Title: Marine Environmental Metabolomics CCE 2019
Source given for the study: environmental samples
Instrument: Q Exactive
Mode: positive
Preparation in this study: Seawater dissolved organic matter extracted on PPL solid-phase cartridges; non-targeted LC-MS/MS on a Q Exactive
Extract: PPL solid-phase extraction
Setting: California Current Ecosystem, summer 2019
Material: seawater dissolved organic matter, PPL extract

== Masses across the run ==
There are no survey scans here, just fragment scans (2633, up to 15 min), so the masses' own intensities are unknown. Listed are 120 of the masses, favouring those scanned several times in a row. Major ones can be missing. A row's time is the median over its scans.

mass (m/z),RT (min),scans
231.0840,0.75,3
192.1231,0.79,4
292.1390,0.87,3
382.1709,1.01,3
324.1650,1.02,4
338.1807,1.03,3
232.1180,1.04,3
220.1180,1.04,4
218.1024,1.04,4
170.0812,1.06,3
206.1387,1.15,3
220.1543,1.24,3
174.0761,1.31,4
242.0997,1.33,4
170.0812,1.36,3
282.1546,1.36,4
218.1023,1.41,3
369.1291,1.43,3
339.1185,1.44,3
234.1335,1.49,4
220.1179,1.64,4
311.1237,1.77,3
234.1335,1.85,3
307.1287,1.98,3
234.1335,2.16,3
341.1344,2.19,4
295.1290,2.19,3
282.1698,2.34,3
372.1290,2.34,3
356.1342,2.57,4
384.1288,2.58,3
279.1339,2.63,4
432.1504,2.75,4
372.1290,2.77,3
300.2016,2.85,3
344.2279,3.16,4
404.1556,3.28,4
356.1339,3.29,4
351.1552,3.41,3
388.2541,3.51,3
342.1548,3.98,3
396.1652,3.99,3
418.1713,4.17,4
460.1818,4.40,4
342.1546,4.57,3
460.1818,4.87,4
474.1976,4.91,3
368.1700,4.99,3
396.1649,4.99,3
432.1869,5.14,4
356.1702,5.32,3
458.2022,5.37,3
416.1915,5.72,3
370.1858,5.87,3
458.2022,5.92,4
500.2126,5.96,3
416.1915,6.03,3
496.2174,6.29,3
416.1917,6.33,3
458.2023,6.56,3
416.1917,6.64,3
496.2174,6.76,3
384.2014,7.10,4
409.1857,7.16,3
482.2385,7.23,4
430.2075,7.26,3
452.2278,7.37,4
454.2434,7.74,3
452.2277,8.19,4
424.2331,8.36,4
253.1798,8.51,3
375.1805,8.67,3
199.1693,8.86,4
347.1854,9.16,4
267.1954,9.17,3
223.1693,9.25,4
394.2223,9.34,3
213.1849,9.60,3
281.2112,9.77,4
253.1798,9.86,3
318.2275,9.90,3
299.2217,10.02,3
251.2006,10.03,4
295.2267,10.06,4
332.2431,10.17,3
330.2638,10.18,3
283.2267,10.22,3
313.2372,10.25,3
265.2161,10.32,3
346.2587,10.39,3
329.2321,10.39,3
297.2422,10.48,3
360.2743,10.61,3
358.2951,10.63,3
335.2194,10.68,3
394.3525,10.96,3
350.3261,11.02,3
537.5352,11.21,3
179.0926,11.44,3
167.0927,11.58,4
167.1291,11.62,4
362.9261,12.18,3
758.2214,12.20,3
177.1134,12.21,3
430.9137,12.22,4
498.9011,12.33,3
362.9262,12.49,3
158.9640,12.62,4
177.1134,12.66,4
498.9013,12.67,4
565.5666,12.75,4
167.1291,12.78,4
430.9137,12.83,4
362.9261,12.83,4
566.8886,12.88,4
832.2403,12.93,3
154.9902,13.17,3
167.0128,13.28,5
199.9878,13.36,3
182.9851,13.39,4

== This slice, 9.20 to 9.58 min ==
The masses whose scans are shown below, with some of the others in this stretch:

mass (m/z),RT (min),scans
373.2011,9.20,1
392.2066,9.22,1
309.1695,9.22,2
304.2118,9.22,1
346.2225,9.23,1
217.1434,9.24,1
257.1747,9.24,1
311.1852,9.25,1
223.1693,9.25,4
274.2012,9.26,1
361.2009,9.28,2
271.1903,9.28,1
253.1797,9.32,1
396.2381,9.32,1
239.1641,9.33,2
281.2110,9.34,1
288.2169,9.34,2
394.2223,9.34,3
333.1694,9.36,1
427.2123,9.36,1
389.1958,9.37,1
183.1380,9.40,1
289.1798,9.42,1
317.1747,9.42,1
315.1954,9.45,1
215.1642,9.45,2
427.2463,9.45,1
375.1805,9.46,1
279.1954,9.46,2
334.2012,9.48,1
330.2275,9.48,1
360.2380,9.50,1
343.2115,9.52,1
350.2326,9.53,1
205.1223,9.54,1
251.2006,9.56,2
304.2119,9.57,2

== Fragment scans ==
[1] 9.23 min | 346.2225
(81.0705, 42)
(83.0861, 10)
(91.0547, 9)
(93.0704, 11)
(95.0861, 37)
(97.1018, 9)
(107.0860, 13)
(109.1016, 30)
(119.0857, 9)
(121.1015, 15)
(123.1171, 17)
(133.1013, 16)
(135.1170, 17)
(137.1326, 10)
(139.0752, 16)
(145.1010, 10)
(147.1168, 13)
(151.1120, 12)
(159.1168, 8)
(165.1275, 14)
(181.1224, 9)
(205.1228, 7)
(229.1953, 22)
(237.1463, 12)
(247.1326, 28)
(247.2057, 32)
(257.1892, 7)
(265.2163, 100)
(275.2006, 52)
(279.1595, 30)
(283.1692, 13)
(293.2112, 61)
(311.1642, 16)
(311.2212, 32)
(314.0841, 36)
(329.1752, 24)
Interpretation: Best ion formula, uncertain: C17H32NO6+. Another ion of the same compound would help confirm this.

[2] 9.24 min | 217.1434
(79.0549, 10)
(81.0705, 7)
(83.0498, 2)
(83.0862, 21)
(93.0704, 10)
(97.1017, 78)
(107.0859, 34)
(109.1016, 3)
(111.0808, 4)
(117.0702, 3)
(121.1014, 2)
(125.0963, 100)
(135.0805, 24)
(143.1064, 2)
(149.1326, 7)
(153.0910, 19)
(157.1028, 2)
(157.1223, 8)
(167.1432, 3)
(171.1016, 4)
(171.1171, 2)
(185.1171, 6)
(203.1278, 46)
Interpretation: Likely Dimethyl azelate, COC(=O)CCCCCCCC(=O)OC (C11H20O4, [M+H]+). Confidence 0.71. Likely class: Fatty Acyls.
Peak formulas, by exact mass:
  79.0549 C6H7+
  81.0705 C6H9+
  83.0862 C6H11+
  93.0704 C7H9+
  97.1017 C7H13+
  107.0859 C8H11+
  125.0963 C8H13O+ (C3H8O3 lost)
  135.0805 C9H11O+
  153.0910 C9H13O2+
  157.1223 C9H17O2+ from *CCCCCCCC(=O)OC
  171.1016 C9H15O3+ (C2H6O lost)
  185.1171 C10H17O3+ (CH4O lost)
  203.1278 C10H19O4+ (CH2 lost)
Candidates for C11H20O4 [M+H]+, with the chance of each:
  Dimethyl azelate, COC(=O)CCCCCCCC(=O)OC, p=71%
  10-Methoxy-10-oxodecanoic acid, COC(=O)CCCCCCCCC(=O)O, p=4%
  other, p=25%

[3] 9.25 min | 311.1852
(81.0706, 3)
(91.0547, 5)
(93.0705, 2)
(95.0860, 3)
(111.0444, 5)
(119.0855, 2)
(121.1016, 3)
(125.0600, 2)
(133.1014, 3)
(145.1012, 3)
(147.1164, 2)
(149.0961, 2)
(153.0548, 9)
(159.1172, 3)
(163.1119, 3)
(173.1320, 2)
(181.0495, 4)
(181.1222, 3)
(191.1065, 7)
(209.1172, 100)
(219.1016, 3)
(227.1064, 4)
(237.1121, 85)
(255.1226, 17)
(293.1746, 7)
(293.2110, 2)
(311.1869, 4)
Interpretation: Likely formula C17H26O5 ([M+H]+, ion C17H27O5+). Confidence 0.81.
Peak formulas, by exact mass:
  91.0547 C7H7+
  111.0444 C6H7O2+
  153.0548 C8H9O3+
  181.0495 C9H9O4+
  191.1065 C12H15O2+
  209.1172 C12H17O3+
  237.1121 C13H17O4+ (C4H10O lost)
  255.1226 C13H19O5+ (C4H8 lost)
  311.1869 precursor

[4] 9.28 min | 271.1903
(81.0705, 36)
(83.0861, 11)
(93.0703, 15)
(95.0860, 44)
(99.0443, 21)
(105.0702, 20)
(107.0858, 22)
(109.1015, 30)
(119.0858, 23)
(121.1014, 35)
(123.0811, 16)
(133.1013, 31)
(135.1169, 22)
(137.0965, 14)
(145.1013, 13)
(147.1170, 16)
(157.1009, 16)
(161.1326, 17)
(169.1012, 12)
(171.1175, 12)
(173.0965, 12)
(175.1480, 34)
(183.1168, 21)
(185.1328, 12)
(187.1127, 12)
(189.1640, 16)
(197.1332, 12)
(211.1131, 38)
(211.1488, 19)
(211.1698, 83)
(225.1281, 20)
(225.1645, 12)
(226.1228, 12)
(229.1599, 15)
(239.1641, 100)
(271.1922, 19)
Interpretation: Likely formula C15H26O4 ([M+H]+, ion C15H27O4+). Confidence 0.90.
Peak formulas, by exact mass:
  81.0705 C6H9+
  83.0861 C6H11+
  93.0703 C7H9+
  95.0860 C7H11+
  99.0443 C5H7O2+
  105.0702 C8H9+
  107.0858 C8H11+
  109.1015 C8H13+
  119.0858 C9H11+
  121.1014 C9H13+
  123.0811 C8H11O+
  133.1013 C10H13+
  135.1169 C10H15+
  137.0965 C9H13O+
  145.1013 C11H13+
  147.1170 C11H15+
  157.1009 C12H13+
  161.1326 C12H17+
  169.1012 C13H13+
  171.1175 C13H15+
  173.0965 C12H13O+
  175.1480 C13H19+
  183.1168 C14H15+
  185.1328 C14H17+
  187.1127 C13H15O+
  189.1640 C14H21+
  211.1698 C13H23O2+ (C2H4O2 lost)
  239.1641 C14H23O3+ (CH4O lost)
  271.1922 precursor

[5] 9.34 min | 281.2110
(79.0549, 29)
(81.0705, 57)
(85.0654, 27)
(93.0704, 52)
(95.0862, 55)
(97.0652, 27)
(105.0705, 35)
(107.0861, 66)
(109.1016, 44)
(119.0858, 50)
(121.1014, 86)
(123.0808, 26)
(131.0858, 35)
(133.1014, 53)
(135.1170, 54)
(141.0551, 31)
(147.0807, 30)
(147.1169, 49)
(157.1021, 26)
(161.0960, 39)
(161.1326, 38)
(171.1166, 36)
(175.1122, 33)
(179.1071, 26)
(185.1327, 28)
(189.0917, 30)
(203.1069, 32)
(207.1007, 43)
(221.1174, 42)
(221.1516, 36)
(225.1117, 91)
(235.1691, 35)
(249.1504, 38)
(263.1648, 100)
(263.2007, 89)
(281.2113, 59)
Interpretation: Composition C17H29O3+; not identified further. Confidence 0.96.
Peak formulas, by exact mass:
  79.0549 C6H7+
  81.0705 C6H9+
  85.0654 C5H9O+
  93.0704 C7H9+
  95.0862 C7H11+
  97.0652 C6H9O+
  105.0705 C8H9+
  107.0861 C8H11+
  109.1016 C8H13+
  119.0858 C9H11+
  121.1014 C9H13+
  123.0808 C8H11O+
  131.0858 C10H11+
  133.1014 C10H13+
  135.1170 C10H15+
  141.0551 C7H9O3+
  147.0807 C10H11O+
  147.1169 C11H15+
  161.1326 C12H17+
  179.1071 C11H15O2+
  185.1327 C14H17+
  235.1691 C15H23O2+ (C2H6O lost)
  263.2007 C17H27O2+ (H2O lost)
  281.2113 precursor
Candidates for C17H28O3 [M+H]+, with the chance of each:
  10,11-Epoxy-7-ethyl-3,11-dimethyl-2,6-tridecadienoate, CCC(=CCCC(C)=CC(=O)O)CCC1OC1(C)CC, p=13%
  COC1OC2(OC)CCC3=CCCC(C)C3(C)C2C1C, p=4%
  other, p=83%

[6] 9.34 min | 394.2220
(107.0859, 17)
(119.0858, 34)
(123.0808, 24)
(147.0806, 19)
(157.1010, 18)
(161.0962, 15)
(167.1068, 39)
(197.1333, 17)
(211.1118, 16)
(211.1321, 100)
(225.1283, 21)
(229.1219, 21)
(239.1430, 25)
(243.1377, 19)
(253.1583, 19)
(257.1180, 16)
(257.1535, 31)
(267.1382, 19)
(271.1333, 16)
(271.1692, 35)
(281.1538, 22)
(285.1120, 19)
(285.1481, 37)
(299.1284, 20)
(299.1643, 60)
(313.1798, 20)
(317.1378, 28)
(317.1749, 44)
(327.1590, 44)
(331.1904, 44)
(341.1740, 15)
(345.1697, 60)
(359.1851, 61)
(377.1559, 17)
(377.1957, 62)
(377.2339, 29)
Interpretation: Likely formula C21H28O6 ([M+NH4]+, ion C21H32NO6+).

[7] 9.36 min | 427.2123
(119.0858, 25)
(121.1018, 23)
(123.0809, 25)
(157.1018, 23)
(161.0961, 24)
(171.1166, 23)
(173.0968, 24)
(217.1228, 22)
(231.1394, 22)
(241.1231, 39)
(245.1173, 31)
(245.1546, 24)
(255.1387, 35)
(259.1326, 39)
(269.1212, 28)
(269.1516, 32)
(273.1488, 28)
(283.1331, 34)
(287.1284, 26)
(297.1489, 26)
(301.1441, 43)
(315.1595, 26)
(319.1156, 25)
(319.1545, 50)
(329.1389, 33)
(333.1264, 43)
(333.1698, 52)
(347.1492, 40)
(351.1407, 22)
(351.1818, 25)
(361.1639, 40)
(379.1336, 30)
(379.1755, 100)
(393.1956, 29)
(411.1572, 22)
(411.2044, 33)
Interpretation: Low-mass fragments fit 157.1018 C12H13+, 123.0809 C8H11O+, 121.1018 C9H13+, 119.0858 C9H11+.

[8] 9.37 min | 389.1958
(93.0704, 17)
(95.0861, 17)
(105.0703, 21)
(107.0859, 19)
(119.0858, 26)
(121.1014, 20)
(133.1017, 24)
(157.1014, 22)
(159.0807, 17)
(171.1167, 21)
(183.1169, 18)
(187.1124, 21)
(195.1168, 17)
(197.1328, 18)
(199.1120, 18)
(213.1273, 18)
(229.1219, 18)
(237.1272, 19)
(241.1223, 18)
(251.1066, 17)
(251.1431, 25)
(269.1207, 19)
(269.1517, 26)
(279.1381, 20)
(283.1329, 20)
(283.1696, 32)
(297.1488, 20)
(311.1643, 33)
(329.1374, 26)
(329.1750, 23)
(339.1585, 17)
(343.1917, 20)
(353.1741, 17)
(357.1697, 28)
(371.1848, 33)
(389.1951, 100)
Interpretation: Likely formula C22H28O6 ([M+H]+, ion C22H29O6+). Confidence 0.75.
Peak formulas, by exact mass:
  93.0704 C7H9+
  95.0861 C7H11+
  105.0703 C8H9+
  107.0859 C8H11+
  119.0858 C9H11+
  121.1014 C9H13+
  133.1017 C10H13+
  157.1014 C12H13+
  159.0807 C11H11O+
  171.1167 C13H15+
  183.1169 C14H15+
  187.1124 C13H15O+
  195.1168 C15H15+
  197.1328 C15H17+
  199.1120 C14H15O+
  213.1273 C15H17O+
  241.1223 C16H17O2+
  251.1431 C18H19O+
  279.1381 C19H19O2+
  283.1329 C18H19O3+
  283.1696 C19H23O2+
  297.1488 C19H21O3+ (C3H8O3 lost)
  311.1643 C20H23O3+ (C2H6O3 lost)
  329.1750 C20H25O4+ (C2H4O2 lost)
  343.1917 C21H27O4+ (CH2O2 lost)
  389.1951 precursor

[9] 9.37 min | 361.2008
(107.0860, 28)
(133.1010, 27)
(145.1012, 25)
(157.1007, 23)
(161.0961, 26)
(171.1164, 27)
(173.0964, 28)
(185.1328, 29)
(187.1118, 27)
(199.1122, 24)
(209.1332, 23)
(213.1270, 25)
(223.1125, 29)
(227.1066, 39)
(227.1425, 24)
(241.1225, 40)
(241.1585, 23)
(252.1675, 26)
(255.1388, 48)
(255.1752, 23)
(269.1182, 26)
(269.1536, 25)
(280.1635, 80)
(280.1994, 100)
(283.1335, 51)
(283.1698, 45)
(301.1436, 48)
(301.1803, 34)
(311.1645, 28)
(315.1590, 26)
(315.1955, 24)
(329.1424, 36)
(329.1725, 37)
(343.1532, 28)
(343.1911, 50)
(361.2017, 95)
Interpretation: Likely formula C21H28O5 ([M+H]+, ion C21H29O5+). Confidence 0.71.
Peak formulas, by exact mass:
  107.0860 C8H11+
  133.1010 C10H13+
  145.1012 C11H13+
  161.0961 C11H13O+
  173.0964 C12H13O+
  185.1328 C14H17+
  187.1118 C13H15O+
  199.1122 C14H15O+
  209.1332 C16H17+
  227.1066 C15H15O2+
  241.1225 C16H17O2+
  255.1388 C17H19O2+
  255.1752 C18H23O+
  269.1536 C18H21O2+ (C3H8O3 lost)
  283.1335 C18H19O3+
  283.1698 C19H23O2+ (C2H6O3 lost)
  301.1436 C18H21O4+ (C3H8O lost)
  301.1803 C19H25O3+ (C2H4O2 lost)
  311.1645 C20H23O3+
  343.1911 C21H27O4+ (H2O lost)
  361.2017 precursor
Candidates for C21H28O5 [M+H]+, with the chance of each:
  sarcrassin E, COC(=O)C1=CC=C(C(C)C)CCC2=CCCC(C)(OC2=O)C(=O)CC1, p=10%
  other, p=90%

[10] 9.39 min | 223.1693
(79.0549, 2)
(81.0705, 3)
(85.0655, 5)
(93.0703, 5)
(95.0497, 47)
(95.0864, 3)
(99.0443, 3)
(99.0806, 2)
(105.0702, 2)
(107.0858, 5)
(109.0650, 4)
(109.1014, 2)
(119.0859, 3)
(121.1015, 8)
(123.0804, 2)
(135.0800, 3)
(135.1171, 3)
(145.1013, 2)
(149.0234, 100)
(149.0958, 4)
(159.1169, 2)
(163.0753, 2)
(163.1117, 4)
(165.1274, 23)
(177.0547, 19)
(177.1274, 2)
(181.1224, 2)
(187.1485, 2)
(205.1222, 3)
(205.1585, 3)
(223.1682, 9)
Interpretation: Composition C14H23O2+; not identified further. Possibly formed in the source. Some main peaks are unassigned, so the spectrum may be mixed.

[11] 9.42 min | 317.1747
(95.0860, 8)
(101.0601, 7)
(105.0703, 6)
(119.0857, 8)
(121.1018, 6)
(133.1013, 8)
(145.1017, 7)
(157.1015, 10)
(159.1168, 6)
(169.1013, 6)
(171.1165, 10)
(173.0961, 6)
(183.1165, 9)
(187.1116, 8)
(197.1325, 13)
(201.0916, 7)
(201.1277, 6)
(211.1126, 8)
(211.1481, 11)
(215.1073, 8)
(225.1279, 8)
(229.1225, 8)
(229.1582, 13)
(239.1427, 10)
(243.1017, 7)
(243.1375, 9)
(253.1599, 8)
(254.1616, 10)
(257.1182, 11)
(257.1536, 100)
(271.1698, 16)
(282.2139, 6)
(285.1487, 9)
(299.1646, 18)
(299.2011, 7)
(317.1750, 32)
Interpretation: Likely formula C19H24O4 ([M+H]+, ion C19H25O4+). Confidence 0.72.
Peak formulas, by exact mass:
  95.0860 C7H11+
  101.0601 C5H9O2+
  105.0703 C8H9+
  119.0857 C9H11+
  121.1018 C9H13+
  133.1013 C10H13+
  145.1017 C11H13+
  157.1015 C12H13+
  159.1168 C12H15+
  169.1013 C13H13+
  171.1165 C13H15+
  173.0961 C12H13O+
  183.1165 C14H15+
  187.1116 C13H15O+
  197.1325 C15H17+
  201.0916 C13H13O2+
  201.1277 C14H17O+
  211.1126 C15H15O+
  211.1481 C16H19+
  215.1073 C14H15O2+
  225.1279 C16H17O+ (C3H8O3 lost)
  229.1225 C15H17O2+ (C4H8O2 lost)
  243.1017 C15H15O3+ (C4H10O lost)
  253.1599 C18H21O+ (CH2O2 + H2O lost)
  257.1182 C16H17O3+ (C3H8O lost)
  257.1536 C17H21O2+ (C2H4O2 lost)
  271.1698 C18H23O2+ (CH2O2 lost)
  285.1487 C18H21O3+ (CH4O lost)
  299.1646 C19H23O3+ (H2O lost)
  317.1750 precursor

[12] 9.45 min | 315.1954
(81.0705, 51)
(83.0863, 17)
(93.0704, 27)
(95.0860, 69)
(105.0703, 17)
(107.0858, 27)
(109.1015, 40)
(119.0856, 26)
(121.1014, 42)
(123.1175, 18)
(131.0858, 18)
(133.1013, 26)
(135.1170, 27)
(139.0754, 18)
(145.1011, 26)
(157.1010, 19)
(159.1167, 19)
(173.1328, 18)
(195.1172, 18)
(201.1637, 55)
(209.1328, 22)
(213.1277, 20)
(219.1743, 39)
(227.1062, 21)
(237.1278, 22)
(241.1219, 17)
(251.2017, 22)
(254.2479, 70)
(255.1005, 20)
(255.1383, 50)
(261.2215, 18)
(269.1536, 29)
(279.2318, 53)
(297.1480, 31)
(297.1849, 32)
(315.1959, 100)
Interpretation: Composition C20H27O3+; not identified further. Confidence 1.00.
Peak formulas, by exact mass:
  81.0705 C6H9+
  83.0863 C6H11+
  93.0704 C7H9+
  95.0860 C7H11+
  105.0703 C8H9+
  107.0858 C8H11+
  109.1015 C8H13+
  119.0856 C9H11+
  121.1014 C9H13+
  123.1175 C9H15+
  131.0858 C10H11+
  133.1013 C10H13+
  135.1170 C10H15+
  139.0754 C8H11O2+
  145.1011 C11H13+
  157.1010 C12H13+
  159.1167 C12H15+
  173.1328 C13H17+
  195.1172 C15H15+
  201.1637 C15H21+
  209.1328 C16H17+
  213.1277 C15H17O+
  219.1743 C15H23O+ (C5H4O2 lost)
  237.1278 C17H17O+
  255.1383 C17H19O2+ (C3H8O lost)
  269.1536 C18H21O2+ (C2H6O lost)
  315.1959 precursor

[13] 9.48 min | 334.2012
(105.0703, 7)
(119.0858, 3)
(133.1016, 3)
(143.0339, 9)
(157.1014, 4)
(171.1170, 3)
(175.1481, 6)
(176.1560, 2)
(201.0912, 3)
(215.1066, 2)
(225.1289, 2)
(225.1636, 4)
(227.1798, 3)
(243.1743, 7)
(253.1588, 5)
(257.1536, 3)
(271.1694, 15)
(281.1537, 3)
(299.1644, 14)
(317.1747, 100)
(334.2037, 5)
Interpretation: Elutes with scan 11, and together they fit one molecule, C19H24O4, as [M+H]+ there and [M+NH4]+ here. That would make the ion C19H28NO4+.

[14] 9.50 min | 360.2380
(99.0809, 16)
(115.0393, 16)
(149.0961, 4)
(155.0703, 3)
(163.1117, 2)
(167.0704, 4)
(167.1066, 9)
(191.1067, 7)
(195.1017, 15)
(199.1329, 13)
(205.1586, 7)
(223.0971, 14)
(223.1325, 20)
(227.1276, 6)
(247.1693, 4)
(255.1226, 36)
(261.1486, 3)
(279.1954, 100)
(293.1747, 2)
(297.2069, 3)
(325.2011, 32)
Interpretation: Likely formula C18H30O6 ([M+NH4]+, ion C18H34NO6+).

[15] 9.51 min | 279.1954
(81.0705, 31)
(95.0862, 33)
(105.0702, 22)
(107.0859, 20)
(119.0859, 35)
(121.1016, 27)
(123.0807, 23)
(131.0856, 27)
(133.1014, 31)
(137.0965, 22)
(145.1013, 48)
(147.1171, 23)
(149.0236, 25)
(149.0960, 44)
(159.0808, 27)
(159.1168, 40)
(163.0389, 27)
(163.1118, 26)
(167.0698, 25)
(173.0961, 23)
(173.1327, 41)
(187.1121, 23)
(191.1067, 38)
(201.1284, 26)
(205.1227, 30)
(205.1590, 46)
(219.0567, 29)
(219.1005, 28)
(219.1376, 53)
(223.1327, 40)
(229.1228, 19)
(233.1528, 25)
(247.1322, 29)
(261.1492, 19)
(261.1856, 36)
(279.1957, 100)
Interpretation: Composition C17H27O3+; not identified further. Confidence 1.00.
Peak formulas, by exact mass:
  81.0705 C6H9+
  95.0862 C7H11+
  105.0702 C8H9+
  107.0859 C8H11+
  119.0859 C9H11+
  121.1016 C9H13+
  123.0807 C8H11O+
  131.0856 C10H11+
  133.1014 C10H13+
  137.0965 C9H13O+
  145.1013 C11H13+
  147.1171 C11H15+
  149.0960 C10H13O+
  159.1168 C12H15+
  163.1118 C11H15O+
  173.1327 C13H17+
  191.1067 C12H15O2+ (C5H12O lost)
  201.1284 C14H17O+
  205.1227 C13H17O2+ (C4H10O lost)
  205.1590 C14H21O+ (C3H6O2 lost)
  223.1327 C13H19O3+ (C4H8 lost)
  261.1856 C17H25O2+ (H2O lost)
  279.1957 precursor

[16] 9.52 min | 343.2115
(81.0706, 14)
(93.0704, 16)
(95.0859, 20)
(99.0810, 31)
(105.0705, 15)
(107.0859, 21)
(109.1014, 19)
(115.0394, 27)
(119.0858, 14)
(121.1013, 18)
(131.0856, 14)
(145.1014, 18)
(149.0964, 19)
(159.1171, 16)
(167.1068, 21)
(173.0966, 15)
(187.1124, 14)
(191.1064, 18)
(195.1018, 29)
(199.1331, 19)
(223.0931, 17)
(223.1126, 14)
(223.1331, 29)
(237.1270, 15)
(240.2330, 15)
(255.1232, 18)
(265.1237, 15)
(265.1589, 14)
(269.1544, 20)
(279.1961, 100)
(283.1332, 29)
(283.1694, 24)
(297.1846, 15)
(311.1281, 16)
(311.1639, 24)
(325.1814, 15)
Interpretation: Best ion formula, uncertain: C18H31O6+. Confidence 0.69.
Peak formulas, by exact mass:
  81.0706 C6H9+
  93.0704 C7H9+
  95.0859 C7H11+
  99.0810 C6H11O+
  105.0705 C8H9+
  107.0859 C8H11+
  109.1014 C8H13+
  115.0394 C5H7O3+
  119.0858 C9H11+
  121.1013 C9H13+
  131.0856 C10H11+
  145.1014 C11H13+
  149.0964 C10H13O+
  159.1171 C12H15+
  167.1068 C10H15O2+
  173.0966 C12H13O+
  187.1124 C13H15O+
  195.1018 C11H15O3+
  199.1331 C11H19O3+
  223.1331 C13H19O3+
  255.1232 C13H19O5+ (C5H12O lost)
  279.1961 C17H27O3+ (CH2O2 + H2O lost)

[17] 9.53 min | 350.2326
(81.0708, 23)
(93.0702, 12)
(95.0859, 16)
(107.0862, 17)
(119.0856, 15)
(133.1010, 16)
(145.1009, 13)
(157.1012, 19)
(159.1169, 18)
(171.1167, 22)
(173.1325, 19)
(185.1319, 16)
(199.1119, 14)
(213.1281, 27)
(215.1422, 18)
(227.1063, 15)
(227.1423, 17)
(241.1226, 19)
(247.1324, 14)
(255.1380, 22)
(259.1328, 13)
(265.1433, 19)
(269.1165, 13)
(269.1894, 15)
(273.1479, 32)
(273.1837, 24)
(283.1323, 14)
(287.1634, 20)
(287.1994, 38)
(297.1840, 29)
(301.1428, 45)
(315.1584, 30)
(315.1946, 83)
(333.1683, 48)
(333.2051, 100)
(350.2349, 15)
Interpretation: Best ion formula, uncertain: C20H32NO4+. Another ion of the same compound would help confirm this.

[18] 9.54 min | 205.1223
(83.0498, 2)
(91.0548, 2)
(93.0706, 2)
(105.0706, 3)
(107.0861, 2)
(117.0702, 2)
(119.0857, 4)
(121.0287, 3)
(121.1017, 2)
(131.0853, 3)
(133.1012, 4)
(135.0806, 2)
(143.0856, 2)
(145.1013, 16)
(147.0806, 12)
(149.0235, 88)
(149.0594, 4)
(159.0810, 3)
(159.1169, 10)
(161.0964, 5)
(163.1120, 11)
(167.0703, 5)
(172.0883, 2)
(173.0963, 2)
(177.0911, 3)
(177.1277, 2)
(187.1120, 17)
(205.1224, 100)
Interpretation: Composition C13H17O2+; not identified further.

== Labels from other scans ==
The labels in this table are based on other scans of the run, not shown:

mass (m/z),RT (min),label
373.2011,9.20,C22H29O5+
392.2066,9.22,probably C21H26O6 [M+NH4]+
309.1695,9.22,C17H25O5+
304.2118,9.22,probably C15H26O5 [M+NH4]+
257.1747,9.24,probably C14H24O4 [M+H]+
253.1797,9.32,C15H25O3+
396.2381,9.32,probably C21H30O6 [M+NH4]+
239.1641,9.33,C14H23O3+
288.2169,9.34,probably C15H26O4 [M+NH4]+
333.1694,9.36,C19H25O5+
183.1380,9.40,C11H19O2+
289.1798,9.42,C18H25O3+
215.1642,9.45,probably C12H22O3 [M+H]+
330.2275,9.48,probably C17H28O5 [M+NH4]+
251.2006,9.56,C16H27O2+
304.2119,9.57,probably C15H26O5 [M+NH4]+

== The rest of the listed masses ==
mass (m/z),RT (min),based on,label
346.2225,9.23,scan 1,tentatively C17H32NO6+
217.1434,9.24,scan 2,"likely Dimethyl azelate, C11H20O4 [M+H]+"
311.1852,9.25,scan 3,probably C17H26O5 [M+H]+
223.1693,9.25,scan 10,probably C14H23O2+ (the spectrum may be mixed)
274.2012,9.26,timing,probably [M+NH4]+ of the molecule that gives 257.1747 (C14H24O4)
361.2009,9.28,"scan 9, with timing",probably [M+H-H2O]+ of the molecule that gives 396.2381 (C21H30O6)
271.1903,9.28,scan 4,probably C15H26O4 [M+H]+
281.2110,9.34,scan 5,C17H29O3+
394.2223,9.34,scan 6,probably C21H28O6 [M+NH4]+
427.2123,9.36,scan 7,unknown
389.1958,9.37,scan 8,probably C22H28O6 [M+H]+
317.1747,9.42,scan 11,probably C19H24O4 [M+H]+
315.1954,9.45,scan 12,C20H27O3+
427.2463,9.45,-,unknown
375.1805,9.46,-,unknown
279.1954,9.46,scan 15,C17H27O3+
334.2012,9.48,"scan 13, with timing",probably [M+NH4]+ of the molecule that gives 317.1747 (C19H24O4)
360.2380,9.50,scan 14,probably C18H30O6 [M+NH4]+
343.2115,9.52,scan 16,tentatively C18H31O6+
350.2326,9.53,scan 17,tentatively C20H32NO4+
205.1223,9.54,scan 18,probably C13H17O2+

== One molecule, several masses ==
- At 9.24 min, 2 masses probably come from one molecule, C14H24O4: 257.1747 [M+H]+ and 274.2012 [M+NH4]+.
- At 9.32 min, 2 masses probably come from one molecule, C21H30O6: 396.2381 [M+NH4]+ and 361.2009 [M+H-H2O]+.
- At 9.42 min, 2 masses probably come from one molecule, C19H24O4: 317.1747 [M+H]+ and 334.2012 [M+NH4]+.